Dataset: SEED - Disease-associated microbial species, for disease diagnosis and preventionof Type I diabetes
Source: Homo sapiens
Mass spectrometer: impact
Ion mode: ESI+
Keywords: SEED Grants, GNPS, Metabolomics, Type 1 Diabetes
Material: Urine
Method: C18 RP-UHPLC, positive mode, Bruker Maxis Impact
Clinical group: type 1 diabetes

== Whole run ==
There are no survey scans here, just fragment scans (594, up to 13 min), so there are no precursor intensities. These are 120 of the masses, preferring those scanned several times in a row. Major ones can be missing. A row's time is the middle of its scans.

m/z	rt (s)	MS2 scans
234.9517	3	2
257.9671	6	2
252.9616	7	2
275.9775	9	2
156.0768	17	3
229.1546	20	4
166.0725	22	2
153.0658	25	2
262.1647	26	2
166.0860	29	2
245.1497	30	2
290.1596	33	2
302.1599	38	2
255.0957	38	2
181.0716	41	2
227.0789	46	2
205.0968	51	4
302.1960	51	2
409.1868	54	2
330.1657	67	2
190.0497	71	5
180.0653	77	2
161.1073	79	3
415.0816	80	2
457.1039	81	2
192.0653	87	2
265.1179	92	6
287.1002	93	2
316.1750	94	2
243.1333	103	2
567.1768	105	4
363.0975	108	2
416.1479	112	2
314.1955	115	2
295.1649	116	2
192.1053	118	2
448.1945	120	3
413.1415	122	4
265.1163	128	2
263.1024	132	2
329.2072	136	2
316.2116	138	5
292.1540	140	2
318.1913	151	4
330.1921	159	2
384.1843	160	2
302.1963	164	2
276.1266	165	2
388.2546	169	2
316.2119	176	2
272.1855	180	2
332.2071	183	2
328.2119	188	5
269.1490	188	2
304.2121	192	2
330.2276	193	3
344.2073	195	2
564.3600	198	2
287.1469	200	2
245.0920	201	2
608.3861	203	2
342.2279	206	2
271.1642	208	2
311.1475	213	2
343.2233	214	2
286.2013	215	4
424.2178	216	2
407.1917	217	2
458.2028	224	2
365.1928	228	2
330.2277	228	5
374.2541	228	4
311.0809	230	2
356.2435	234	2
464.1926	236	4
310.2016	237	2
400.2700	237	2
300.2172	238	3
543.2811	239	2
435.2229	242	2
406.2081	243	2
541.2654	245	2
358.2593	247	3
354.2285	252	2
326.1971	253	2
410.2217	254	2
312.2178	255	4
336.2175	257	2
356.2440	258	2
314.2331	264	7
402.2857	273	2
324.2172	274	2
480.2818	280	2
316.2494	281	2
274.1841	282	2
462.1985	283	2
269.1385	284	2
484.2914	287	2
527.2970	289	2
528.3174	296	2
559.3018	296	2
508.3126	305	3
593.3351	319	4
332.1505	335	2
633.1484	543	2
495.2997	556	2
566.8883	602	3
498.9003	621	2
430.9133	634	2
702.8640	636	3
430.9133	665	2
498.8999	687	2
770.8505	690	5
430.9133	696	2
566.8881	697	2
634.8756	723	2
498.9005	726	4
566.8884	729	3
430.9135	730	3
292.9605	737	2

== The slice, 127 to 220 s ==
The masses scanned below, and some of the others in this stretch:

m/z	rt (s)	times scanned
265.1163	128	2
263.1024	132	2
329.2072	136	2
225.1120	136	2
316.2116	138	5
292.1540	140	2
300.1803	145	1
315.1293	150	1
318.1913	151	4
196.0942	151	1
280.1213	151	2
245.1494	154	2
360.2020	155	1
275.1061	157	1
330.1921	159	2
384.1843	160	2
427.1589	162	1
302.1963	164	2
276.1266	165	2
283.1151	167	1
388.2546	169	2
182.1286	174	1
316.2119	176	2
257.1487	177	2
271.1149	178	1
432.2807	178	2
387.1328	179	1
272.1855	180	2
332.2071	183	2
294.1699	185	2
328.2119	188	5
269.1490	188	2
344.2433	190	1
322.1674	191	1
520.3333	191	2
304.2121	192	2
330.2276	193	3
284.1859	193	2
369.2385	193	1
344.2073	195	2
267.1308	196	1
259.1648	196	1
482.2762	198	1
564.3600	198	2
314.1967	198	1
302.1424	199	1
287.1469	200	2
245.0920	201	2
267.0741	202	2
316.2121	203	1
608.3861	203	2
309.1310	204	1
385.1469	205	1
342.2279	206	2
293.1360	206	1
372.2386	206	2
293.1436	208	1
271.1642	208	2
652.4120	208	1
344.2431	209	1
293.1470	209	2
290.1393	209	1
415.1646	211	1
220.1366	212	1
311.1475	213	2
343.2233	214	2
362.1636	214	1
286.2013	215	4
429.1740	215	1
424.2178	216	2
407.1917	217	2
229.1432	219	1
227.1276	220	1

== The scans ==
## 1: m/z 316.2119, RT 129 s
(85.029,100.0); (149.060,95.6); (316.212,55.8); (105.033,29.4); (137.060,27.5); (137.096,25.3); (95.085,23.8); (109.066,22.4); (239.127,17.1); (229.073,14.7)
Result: Lipid: CAR 9:1;O (C16H29NO5, [M+H]+). The places of the oxygens and of any double bond are not determined.
Assigned peaks:
316.212: C16H30NO5+ precursor
239.127: C13H19O4+
149.060: C9H9O2+
137.096: C9H13O+
137.060: C8H9O2+
109.066: C7H9O+
105.033: C7H5O+
95.085: C7H11+
85.029: C4H5O2+

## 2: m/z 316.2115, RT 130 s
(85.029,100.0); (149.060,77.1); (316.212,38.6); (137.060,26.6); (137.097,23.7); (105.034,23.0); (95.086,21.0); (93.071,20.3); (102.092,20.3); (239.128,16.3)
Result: [M+H]+ of CAR 9:1;O, C16H29NO5 (rule-based lipid annotation).
Assigned peaks:
316.212: C16H30NO5+ precursor
239.128: C13H19O4+
149.060: C9H9O2+
137.097: C9H13O+
137.060: C8H9O2+
105.034: C7H5O+
102.092: C5H12NO+
95.086: C7H11+
93.071: C7H9+
85.029: C4H5O2+

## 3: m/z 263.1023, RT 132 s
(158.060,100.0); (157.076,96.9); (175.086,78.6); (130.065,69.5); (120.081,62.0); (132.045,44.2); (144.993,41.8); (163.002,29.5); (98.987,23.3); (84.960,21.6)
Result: Likely formula C13H14N2O4 ([M+H]+, ion C13H15N2O4+).
Assigned peaks:
175.086: C10H11N2O+ loss of C3H4O3
158.060: C10H8NO+
157.076: C10H9N2+
132.045: C8H6NO+
130.065: C9H8N+
120.081: C8H10N+

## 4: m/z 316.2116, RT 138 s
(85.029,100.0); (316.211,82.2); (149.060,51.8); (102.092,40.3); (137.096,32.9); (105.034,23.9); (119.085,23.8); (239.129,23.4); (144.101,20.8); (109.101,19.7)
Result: Level 3: CAR 9:1;O | C16H29NO5 | [M+H]+.
Assigned peaks:
316.211: C16H30NO5+ precursor
239.129: C13H19O4+
149.060: C9H9O2+
144.101: C7H14NO2+
137.096: C9H13O+
119.085: C9H11+
109.101: C8H13+
105.034: C7H5O+
102.092: C5H12NO+
85.029: C4H5O2+

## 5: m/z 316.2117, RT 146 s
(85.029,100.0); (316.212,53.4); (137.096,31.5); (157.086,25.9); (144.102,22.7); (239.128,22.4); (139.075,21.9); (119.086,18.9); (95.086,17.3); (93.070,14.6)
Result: Lipid: CAR 9:1;O (C16H29NO5, [M+H]+). The places of the oxygens and of any double bond are not determined.
Assigned peaks:
316.212: C16H30NO5+ precursor
239.128: C13H19O4+
157.086: C8H13O3+
144.102: C7H14NO2+
139.075: C8H11O2+
137.096: C9H13O+
119.086: C9H11+
95.086: C7H11+
93.070: C7H9+
85.029: C4H5O2+

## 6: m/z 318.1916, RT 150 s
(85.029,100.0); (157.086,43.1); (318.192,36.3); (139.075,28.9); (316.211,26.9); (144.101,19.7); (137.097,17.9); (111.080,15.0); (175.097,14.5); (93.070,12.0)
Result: Level 3: CAR 8:1;O2 | C15H27NO6 | [M+H]+.
Assigned peaks:
318.192: C15H28NO6+ precursor
175.097: C8H15O4+
157.086: C8H13O3+
144.101: C7H14NO2+
139.075: C8H11O2+
137.097: C9H13O+
111.080: C7H11O+
93.070: C7H9+
85.029: C4H5O2+

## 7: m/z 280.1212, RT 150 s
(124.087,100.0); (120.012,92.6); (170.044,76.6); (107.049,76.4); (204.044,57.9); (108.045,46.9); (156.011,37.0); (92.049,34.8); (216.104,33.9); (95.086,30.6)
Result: Best ion formula, uncertain: C11H22NO5S+.
Assigned peaks:
216.104: C10H18NO2S+ loss of CH2O2 + H2O
120.012: C3H6NO2S+
108.045: C6H6NO+
107.049: C7H7O+
95.086: C7H11+
92.049: C6H6N+
Structure candidates for C11H21NO5S [M+H]+, most likely first:
CCCCCC(O)C(SCC(N)C(=O)O)C(=O)O (in silico) (0.15)
none of these (0.85)

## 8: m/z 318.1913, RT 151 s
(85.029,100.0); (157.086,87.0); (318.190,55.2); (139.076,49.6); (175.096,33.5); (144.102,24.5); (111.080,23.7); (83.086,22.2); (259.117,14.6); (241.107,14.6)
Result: CAR 8:1;O2, C15H27NO6, [M+H]+; acylcarnitine by its class-specific fragments.
Assigned peaks:
318.190: C15H28NO6+ precursor
259.117: C12H19O6+ loss of C3H9N
241.107: C12H17O5+
175.096: C8H15O4+
157.086: C8H13O3+
144.102: C7H14NO2+
139.076: C8H11O2+
111.080: C7H11O+
85.029: C4H5O2+
83.086: C6H11+

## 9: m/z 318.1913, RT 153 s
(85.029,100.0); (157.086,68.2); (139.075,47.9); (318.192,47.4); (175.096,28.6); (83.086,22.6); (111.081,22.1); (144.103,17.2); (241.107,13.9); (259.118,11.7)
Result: acylcarnitine; CAR 8:1;O2; C15H27NO6; [M+H]+.
Assigned peaks:
318.192: C15H28NO6+ precursor
259.118: C12H19O6+ loss of C3H9N
241.107: C12H17O5+
175.096: C8H15O4+
157.086: C8H13O3+
144.103: C7H14NO2+
139.075: C8H11O2+
111.081: C7H11O+
85.029: C4H5O2+
83.086: C6H11+

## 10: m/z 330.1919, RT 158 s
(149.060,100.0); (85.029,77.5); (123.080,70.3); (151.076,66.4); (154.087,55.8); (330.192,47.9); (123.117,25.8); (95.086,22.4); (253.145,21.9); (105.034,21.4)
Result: Composition C16H28NO6+; not identified further. Likely class: Fatty Acyls.
Assigned peaks:
330.192: C16H28NO6+ precursor
154.087: C8H12NO2+
151.076: C9H11O2+
149.060: C9H9O2+
123.117: C9H15+
123.080: C8H11O+
105.034: C7H5O+
95.086: C7H11+
85.029: C4H5O2+

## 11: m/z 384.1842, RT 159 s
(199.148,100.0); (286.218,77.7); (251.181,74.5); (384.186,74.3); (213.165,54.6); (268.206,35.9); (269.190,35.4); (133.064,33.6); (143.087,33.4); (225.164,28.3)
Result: Formula: undetermined. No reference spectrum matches.

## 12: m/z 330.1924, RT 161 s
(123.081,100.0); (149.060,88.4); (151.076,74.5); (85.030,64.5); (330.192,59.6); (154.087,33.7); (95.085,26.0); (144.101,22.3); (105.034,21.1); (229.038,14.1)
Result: CAR 9:2;O2, C16H27NO6, [M+H]+; acylcarnitine by its class-specific fragments.
Assigned peaks:
330.192: C16H28NO6+ precursor
154.087: C8H12NO2+
151.076: C9H11O2+
149.060: C9H9O2+
144.101: C7H14NO2+
123.081: C8H11O+
105.034: C7H5O+
95.085: C7H11+

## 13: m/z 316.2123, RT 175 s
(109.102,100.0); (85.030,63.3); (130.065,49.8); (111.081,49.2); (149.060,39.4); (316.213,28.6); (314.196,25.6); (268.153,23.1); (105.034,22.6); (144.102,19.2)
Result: Fragments are those of a acylcarnitine. Mass fits CAR 9:1;O, C16H29NO5, as [M+H]+. Only the carbons, unsaturation and extra oxygens of the chain are known.
Assigned peaks:
316.213: C16H30NO5+ precursor
268.153: C14H22NO4+
149.060: C9H9O2+
144.102: C7H14NO2+
130.065: C9H8N+
111.081: C7H11O+
109.102: C8H13+
105.034: C7H5O+

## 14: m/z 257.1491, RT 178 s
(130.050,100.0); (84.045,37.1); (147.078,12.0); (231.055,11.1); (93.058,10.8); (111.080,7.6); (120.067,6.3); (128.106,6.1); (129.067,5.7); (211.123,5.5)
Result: Likely formula C12H20N2O4 ([M+H]+, ion C12H21N2O4+). Likely class: Carboxylic acids and derivatives.
Assigned peaks:
130.050: C5H8NO3+
128.106: C7H14NO+
111.080: C7H11O+
93.058: C6H7N+•
84.045: C4H6NO+
Structure candidates for C12H20N2O4 [M+H]+, most likely first:
N(2)-[(2E)-3-methylhex-2-enoyl]-glutamine, CCCC(C)=CC(=O)NC(CCC(N)=O)C(=O)O (0.15)
5-amino-2-(hept-2-enoylamino)-5-oxopentanoic acid, CCCCC=CC(=O)NC(CCC(N)=O)C(=O)O (in silico) (0.14)
none of these (0.71)

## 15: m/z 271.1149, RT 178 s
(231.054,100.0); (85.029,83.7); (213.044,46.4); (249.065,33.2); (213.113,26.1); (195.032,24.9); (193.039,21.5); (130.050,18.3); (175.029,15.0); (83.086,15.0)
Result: Best ion formula, uncertain: C11H20NaO6+. This spectrum alone may not be enough to confirm it. Much of the strong signal is not assigned to this ion.

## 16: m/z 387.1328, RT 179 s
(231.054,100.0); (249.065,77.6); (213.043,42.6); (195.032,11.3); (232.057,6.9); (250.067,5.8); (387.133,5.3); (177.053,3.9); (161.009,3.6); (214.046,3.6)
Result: Ranked ion formulas (unconfirmed): C15H23N4O6S+ 0.15. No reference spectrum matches.

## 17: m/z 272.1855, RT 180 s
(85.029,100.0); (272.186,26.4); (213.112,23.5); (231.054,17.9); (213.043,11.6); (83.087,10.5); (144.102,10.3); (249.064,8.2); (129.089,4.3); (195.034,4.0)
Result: acylcarnitine; CAR 7:1; C14H25NO4; [M+H]+. Double-bond position and branching are not determined.
Assigned peaks:
272.186: C14H26NO4+ precursor
213.112: C11H17O4+ loss of C3H9N
144.102: C7H14NO2+
85.029: C4H5O2+

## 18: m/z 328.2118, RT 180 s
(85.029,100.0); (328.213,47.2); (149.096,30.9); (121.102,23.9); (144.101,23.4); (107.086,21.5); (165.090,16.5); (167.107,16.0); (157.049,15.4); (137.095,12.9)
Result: Lipid: CAR 10:2;O (C17H29NO5, [M+H]+).
Assigned peaks:
328.213: C17H30NO5+ precursor
167.107: C10H15O2+
165.090: C10H13O2+
157.049: C7H9O4+
149.096: C10H13O+
144.101: C7H14NO2+
121.102: C9H13+
107.086: C8H11+

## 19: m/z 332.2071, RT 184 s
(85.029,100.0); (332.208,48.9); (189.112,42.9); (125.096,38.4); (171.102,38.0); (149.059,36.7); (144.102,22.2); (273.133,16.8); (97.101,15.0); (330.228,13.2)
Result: Level 3: CAR 9:1;O2 | C16H29NO6 | [M+H]+.
Assigned peaks:
332.208: C16H30NO6+ precursor
273.133: C13H21O6+ loss of C3H9N
189.112: C9H17O4+
171.102: C9H15O3+
149.059: C9H9O2+
144.102: C7H14NO2+
125.096: C8H13O+
97.101: C7H13+
85.029: C4H5O2+

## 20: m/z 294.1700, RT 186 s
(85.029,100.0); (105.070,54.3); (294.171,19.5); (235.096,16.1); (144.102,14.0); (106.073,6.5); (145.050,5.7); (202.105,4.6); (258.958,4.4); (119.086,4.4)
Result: Composition C16H24NO4+; not identified further.
Assigned peaks:
294.171: C16H24NO4+ precursor
235.096: C13H15O4+ loss of C3H9N
145.050: C6H9O4+
144.102: C7H14NO2+
119.086: C9H11+
105.070: C8H9+
85.029: C4H5O2+

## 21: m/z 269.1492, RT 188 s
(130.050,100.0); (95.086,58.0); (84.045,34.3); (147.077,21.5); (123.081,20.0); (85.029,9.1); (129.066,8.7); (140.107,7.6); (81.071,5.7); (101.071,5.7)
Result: Likely formula C13H20N2O4 ([M+H]+, ion C13H21N2O4+). Likely class: Carboxylic acids and derivatives.
Assigned peaks:
147.077: C5H11N2O3+
140.107: C8H14NO+
130.050: C5H8NO3+
129.066: C5H9N2O2+
123.081: C8H11O+
101.071: C4H9N2O+
95.086: C7H11+
85.029: C4H5O2+
84.045: C4H6NO+
81.071: C6H9+

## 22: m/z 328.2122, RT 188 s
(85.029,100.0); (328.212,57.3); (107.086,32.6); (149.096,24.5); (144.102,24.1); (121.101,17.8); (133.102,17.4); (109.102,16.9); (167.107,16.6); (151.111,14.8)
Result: Level 3: CAR 10:2;O | C17H29NO5 | [M+H]+.
Assigned peaks:
328.212: C17H30NO5+ precursor
167.107: C10H15O2+
151.111: C10H15O+
149.096: C10H13O+
144.102: C7H14NO2+
133.102: C10H13+
121.101: C9H13+
109.102: C8H13+
107.086: C8H11+
85.029: C4H5O2+

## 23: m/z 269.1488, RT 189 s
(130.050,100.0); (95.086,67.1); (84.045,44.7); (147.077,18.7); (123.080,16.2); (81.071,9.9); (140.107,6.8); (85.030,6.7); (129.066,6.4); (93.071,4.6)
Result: Likely formula C13H20N2O4 ([M+H]+, ion C13H21N2O4+). Likely class: Carboxylic acids and derivatives.
Assigned peaks:
147.077: C5H11N2O3+
140.107: C8H14NO+
130.050: C5H8NO3+
129.066: C5H9N2O2+
123.080: C8H11O+
95.086: C7H11+
81.071: C6H9+

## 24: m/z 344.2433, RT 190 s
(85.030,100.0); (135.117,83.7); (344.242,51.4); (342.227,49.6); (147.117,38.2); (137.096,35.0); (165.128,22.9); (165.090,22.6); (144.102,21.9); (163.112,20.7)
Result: CAR 11:1;O, C18H33NO5, [M+H]+; acylcarnitine by its class-specific fragments.
Assigned peaks:
344.242: C18H34NO5+ precursor
165.128: C11H17O+
165.090: C10H13O2+
163.112: C11H15O+
147.117: C11H15+
144.102: C7H14NO2+
137.096: C9H13O+
135.117: C10H15+

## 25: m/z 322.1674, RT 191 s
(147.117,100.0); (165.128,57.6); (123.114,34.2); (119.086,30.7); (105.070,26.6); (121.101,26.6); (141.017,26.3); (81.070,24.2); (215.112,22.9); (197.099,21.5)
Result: Low-mass fragments fit 165.128 C11H17O+, 147.117 C11H15+, 121.101 C9H13+, 119.086 C9H11+, 105.070 C8H9+, 81.070 C6H9+. Formula: undetermined. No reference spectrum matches.

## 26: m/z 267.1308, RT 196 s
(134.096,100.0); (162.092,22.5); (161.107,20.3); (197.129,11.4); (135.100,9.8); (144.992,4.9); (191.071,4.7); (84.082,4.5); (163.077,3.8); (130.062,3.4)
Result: Formula: undetermined. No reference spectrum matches.

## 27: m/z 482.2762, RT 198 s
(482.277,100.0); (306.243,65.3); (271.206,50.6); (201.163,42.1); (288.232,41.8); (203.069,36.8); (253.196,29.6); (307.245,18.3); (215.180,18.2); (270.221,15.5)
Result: Likely formula C25H39NO8 ([M+H]+, ion C25H40NO8+). Likely class: Steroids and steroid derivatives.
Assigned peaks:
482.277: C25H40NO8+ precursor
306.243: C19H32NO2+
288.232: C19H30NO+
271.206: C19H27O+
270.221: C19H28N+
253.196: C19H25+
215.180: C16H23+
203.069: C12H11O3+
201.163: C15H21+

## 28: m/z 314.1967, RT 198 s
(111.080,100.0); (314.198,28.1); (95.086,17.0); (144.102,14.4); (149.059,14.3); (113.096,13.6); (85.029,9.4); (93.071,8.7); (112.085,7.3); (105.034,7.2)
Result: Ranked ion formulas (unconfirmed): C16H28NO5+ 0.67. If C16H28NO5+: fragments: 144.102 C7H14NO2+, 113.096 C7H13O+, 111.080 C7H11O+, 105.034 C7H5O+, 95.086 C7H11+, 93.071 C7H9+, 85.029 C4H5O2+. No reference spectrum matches.

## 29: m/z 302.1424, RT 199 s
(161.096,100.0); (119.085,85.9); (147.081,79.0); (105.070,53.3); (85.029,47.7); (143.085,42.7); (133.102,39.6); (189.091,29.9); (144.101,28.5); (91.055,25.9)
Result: Best ion formula, uncertain: C14H24NO4S+.
Assigned peaks:
189.091: C12H13O2+
161.096: C11H13O+
147.081: C10H11O+
143.085: C11H11+
133.102: C10H13+
119.085: C9H11+
105.070: C8H9+
91.055: C7H7+
85.029: C4H5O2+

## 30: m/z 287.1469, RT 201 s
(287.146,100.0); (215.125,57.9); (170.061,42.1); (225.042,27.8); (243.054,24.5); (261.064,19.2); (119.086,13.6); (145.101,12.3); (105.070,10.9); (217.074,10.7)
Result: Composition C12H24NaO6+; not identified further. A better scan would help confirm this.

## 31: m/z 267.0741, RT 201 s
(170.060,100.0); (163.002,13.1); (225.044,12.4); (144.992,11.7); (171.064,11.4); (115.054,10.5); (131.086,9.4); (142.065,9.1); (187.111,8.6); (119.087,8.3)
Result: Likely formula C13H12N2O3 ([M+Na]+, ion C13H12N2NaO3+). Likely class: Carboxylic acids and derivatives.
Assigned peaks:
170.060: C11H8NO+ loss of C2H4NNaO2
142.065: C10H8N+
131.086: C10H11+
115.054: C9H7+
Structure candidates for C13H12N2O3 [M+Na]+, most likely first:
Indolyl-3-acryloylglycine, O=C(O)CNC(=O)C=Cc1c[nH]c2ccccc12 (0.49)
2-[3-(1H-indol-2-yl)prop-2-enoylamino]acetic acid, O=C(O)CNC(=O)C=Cc1cc2ccccc2[nH]1 (0.18)
none of these (0.33)

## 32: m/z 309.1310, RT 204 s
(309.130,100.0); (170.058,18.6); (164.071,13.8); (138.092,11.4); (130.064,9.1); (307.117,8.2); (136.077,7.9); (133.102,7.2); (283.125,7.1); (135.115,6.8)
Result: Low-mass fragments fit 138.092 C8H12NO+. Formula: undetermined. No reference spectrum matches.

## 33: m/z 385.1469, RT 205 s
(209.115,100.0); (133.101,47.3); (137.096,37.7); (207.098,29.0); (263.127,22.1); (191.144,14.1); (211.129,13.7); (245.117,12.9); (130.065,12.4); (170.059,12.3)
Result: Best ion formula, uncertain: C16H26NaO9+.
Assigned peaks:
263.127: C15H19O4+
245.117: C15H17O3+
209.115: C10H18NaO3+
191.144: C13H19O+
137.096: C9H13O+
133.101: C10H13+

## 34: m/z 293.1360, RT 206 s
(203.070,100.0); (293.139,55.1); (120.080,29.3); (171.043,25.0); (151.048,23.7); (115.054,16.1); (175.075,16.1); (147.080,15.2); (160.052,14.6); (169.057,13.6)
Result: Low-mass fragments fit 120.080 C8H10N+, 115.054 C9H7+. Formula: undetermined. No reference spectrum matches.

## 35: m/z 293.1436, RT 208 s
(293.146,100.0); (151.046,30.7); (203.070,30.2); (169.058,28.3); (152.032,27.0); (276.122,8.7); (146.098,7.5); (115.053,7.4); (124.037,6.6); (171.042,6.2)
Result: Formula: undetermined. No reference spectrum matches.

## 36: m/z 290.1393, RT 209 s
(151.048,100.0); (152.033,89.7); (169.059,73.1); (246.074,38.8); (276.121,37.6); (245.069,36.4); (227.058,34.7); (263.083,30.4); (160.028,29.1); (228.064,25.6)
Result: Formula: undetermined. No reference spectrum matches.

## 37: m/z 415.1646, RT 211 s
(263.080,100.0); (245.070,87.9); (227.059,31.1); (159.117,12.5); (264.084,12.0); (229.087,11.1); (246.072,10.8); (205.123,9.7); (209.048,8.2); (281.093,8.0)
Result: Low-mass fragments fit 159.117 C12H15+. Ranked ion formulas (unconfirmed): C17H27N4O6S+ 0.09. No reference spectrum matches.

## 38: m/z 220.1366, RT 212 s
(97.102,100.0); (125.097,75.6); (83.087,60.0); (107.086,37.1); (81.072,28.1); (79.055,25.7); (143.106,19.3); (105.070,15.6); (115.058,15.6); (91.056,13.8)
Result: Best ion formula, uncertain: C10H22NO2S+. This spectrum alone may not be enough to confirm it.
Assigned peaks:
143.106: C8H15O2+ loss of C2H7NS
125.097: C8H13O+
115.058: C6H11S+
107.086: C8H11+
105.070: C8H9+
97.102: C7H13+

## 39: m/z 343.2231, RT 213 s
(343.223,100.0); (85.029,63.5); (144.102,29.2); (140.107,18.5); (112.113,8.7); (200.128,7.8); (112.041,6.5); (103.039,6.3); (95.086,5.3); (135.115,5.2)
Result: Likely formula C17H30N2O5 ([M+H]+, ion C17H31N2O5+).
Assigned peaks:
343.223: C17H31N2O5+ precursor
200.128: C10H18NO3+
144.102: C7H14NO2+
140.107: C8H14NO+
112.113: C7H14N+
103.039: C4H7O3+
95.086: C7H11+
85.029: C4H5O2+

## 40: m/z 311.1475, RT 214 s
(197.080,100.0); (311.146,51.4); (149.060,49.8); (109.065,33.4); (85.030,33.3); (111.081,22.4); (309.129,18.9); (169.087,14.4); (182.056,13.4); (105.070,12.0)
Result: Low-mass fragments fit 111.081 C7H11O+, 109.065 C7H9O+, 105.070 C8H9+. Formula: undetermined. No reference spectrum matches.

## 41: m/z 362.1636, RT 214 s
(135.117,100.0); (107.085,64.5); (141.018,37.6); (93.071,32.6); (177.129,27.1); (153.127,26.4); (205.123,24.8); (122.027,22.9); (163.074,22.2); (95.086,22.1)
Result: Low-mass fragments fit 135.117 C10H15+, 107.085 C8H11+, 95.086 C7H11+. Formula: undetermined. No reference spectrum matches.

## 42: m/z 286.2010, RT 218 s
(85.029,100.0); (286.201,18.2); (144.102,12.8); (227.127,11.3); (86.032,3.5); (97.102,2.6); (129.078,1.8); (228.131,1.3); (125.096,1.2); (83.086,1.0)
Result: Composition C15H28NO4+; not identified further. Likely class: Fatty Acyls.
Assigned peaks:
286.201: C15H28NO4+ precursor
227.127: C12H19O4+ loss of C3H9N
144.102: C7H14NO2+
85.029: C4H5O2+

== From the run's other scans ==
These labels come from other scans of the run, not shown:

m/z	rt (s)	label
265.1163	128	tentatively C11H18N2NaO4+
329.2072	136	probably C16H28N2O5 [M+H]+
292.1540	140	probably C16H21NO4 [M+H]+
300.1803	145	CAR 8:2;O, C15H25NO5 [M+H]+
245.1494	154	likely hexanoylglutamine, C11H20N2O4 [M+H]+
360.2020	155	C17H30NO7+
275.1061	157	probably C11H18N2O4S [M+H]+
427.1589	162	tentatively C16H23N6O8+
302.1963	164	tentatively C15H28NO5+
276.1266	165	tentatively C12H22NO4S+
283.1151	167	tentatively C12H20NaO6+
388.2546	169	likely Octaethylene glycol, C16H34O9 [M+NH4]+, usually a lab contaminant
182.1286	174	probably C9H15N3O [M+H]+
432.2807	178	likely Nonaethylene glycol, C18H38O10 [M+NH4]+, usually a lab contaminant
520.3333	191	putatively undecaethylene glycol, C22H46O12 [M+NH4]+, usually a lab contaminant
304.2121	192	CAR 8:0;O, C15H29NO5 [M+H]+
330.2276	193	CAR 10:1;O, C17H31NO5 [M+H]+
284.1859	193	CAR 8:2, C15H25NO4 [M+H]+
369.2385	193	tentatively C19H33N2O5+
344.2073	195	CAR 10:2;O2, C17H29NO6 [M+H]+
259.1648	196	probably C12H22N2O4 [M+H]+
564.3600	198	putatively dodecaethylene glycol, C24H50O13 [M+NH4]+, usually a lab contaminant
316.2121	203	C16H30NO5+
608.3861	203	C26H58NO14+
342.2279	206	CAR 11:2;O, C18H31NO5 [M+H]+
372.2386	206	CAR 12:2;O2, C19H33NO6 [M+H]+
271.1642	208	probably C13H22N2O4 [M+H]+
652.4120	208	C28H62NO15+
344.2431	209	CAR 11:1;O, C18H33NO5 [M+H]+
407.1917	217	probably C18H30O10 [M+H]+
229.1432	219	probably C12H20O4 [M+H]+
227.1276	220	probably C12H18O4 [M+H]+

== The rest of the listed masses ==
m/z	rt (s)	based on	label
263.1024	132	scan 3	probably C13H14N2O4 [M+H]+
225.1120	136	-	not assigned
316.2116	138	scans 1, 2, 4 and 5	CAR 9:1;O, C16H29NO5 [M+H]+
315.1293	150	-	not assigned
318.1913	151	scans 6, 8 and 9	CAR 8:1;O2, C15H27NO6 [M+H]+
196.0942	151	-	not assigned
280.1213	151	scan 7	tentatively C11H22NO5S+
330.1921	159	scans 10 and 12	CAR 9:2;O2, C16H27NO6 [M+H]+
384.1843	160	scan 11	not assigned
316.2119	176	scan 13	CAR 9:1;O, C16H29NO5 [M+H]+
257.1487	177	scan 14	probably C12H20N2O4 [M+H]+
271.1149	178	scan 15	tentatively C11H20NaO6+ (the spectrum may be mixed)
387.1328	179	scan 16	not assigned
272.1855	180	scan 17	CAR 7:1, C14H25NO4 [M+H]+
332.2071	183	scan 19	CAR 9:1;O2, C16H29NO6 [M+H]+
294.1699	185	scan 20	C16H24NO4+
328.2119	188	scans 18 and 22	CAR 10:2;O, C17H29NO5 [M+H]+
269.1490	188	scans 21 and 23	probably C13H20N2O4 [M+H]+
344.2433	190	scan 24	CAR 11:1;O, C18H33NO5 [M+H]+
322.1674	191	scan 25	not assigned
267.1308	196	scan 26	not assigned
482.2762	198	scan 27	probably C25H39NO8 [M+H]+
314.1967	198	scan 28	not assigned
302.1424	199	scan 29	tentatively C14H24NO4S+
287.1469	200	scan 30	probably C12H24NaO6+
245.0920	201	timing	probably [M+H]+ of the molecule that gives 267.0741 (C13H12N2O3)
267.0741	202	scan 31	probably C13H12N2O3 [M+Na]+
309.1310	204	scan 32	not assigned
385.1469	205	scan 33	tentatively C16H26NaO9+
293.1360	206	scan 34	not assigned
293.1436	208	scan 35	not assigned
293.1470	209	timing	probably [M+Na]+ of the molecule that gives 271.1642 (C13H22N2O4)
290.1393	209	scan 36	not assigned
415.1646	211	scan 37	not assigned
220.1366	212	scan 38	tentatively C10H22NO2S+
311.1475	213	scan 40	not assigned
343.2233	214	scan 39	probably C17H30N2O5 [M+H]+
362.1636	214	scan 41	not assigned
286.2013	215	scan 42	C15H28NO4+
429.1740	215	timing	probably [M+Na]+ of the molecule that gives 407.1917 (C18H30O10)
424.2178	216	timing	probably [M+NH4]+ of the molecule that gives 407.1917 (C18H30O10)

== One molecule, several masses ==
- At 202 s, 2 masses probably come from one molecule, C13H12N2O3: 267.0741 [M+Na]+ and 245.0920 [M+H]+.
- At 208 s, 2 masses probably come from one molecule, C13H22N2O4: 271.1642 [M+H]+ and 293.1470 [M+Na]+.
- At 217 s, 3 masses probably come from one molecule, C18H30O10: 407.1917 [M+H]+, 429.1740 [M+Na]+ and 424.2178 [M+NH4]+.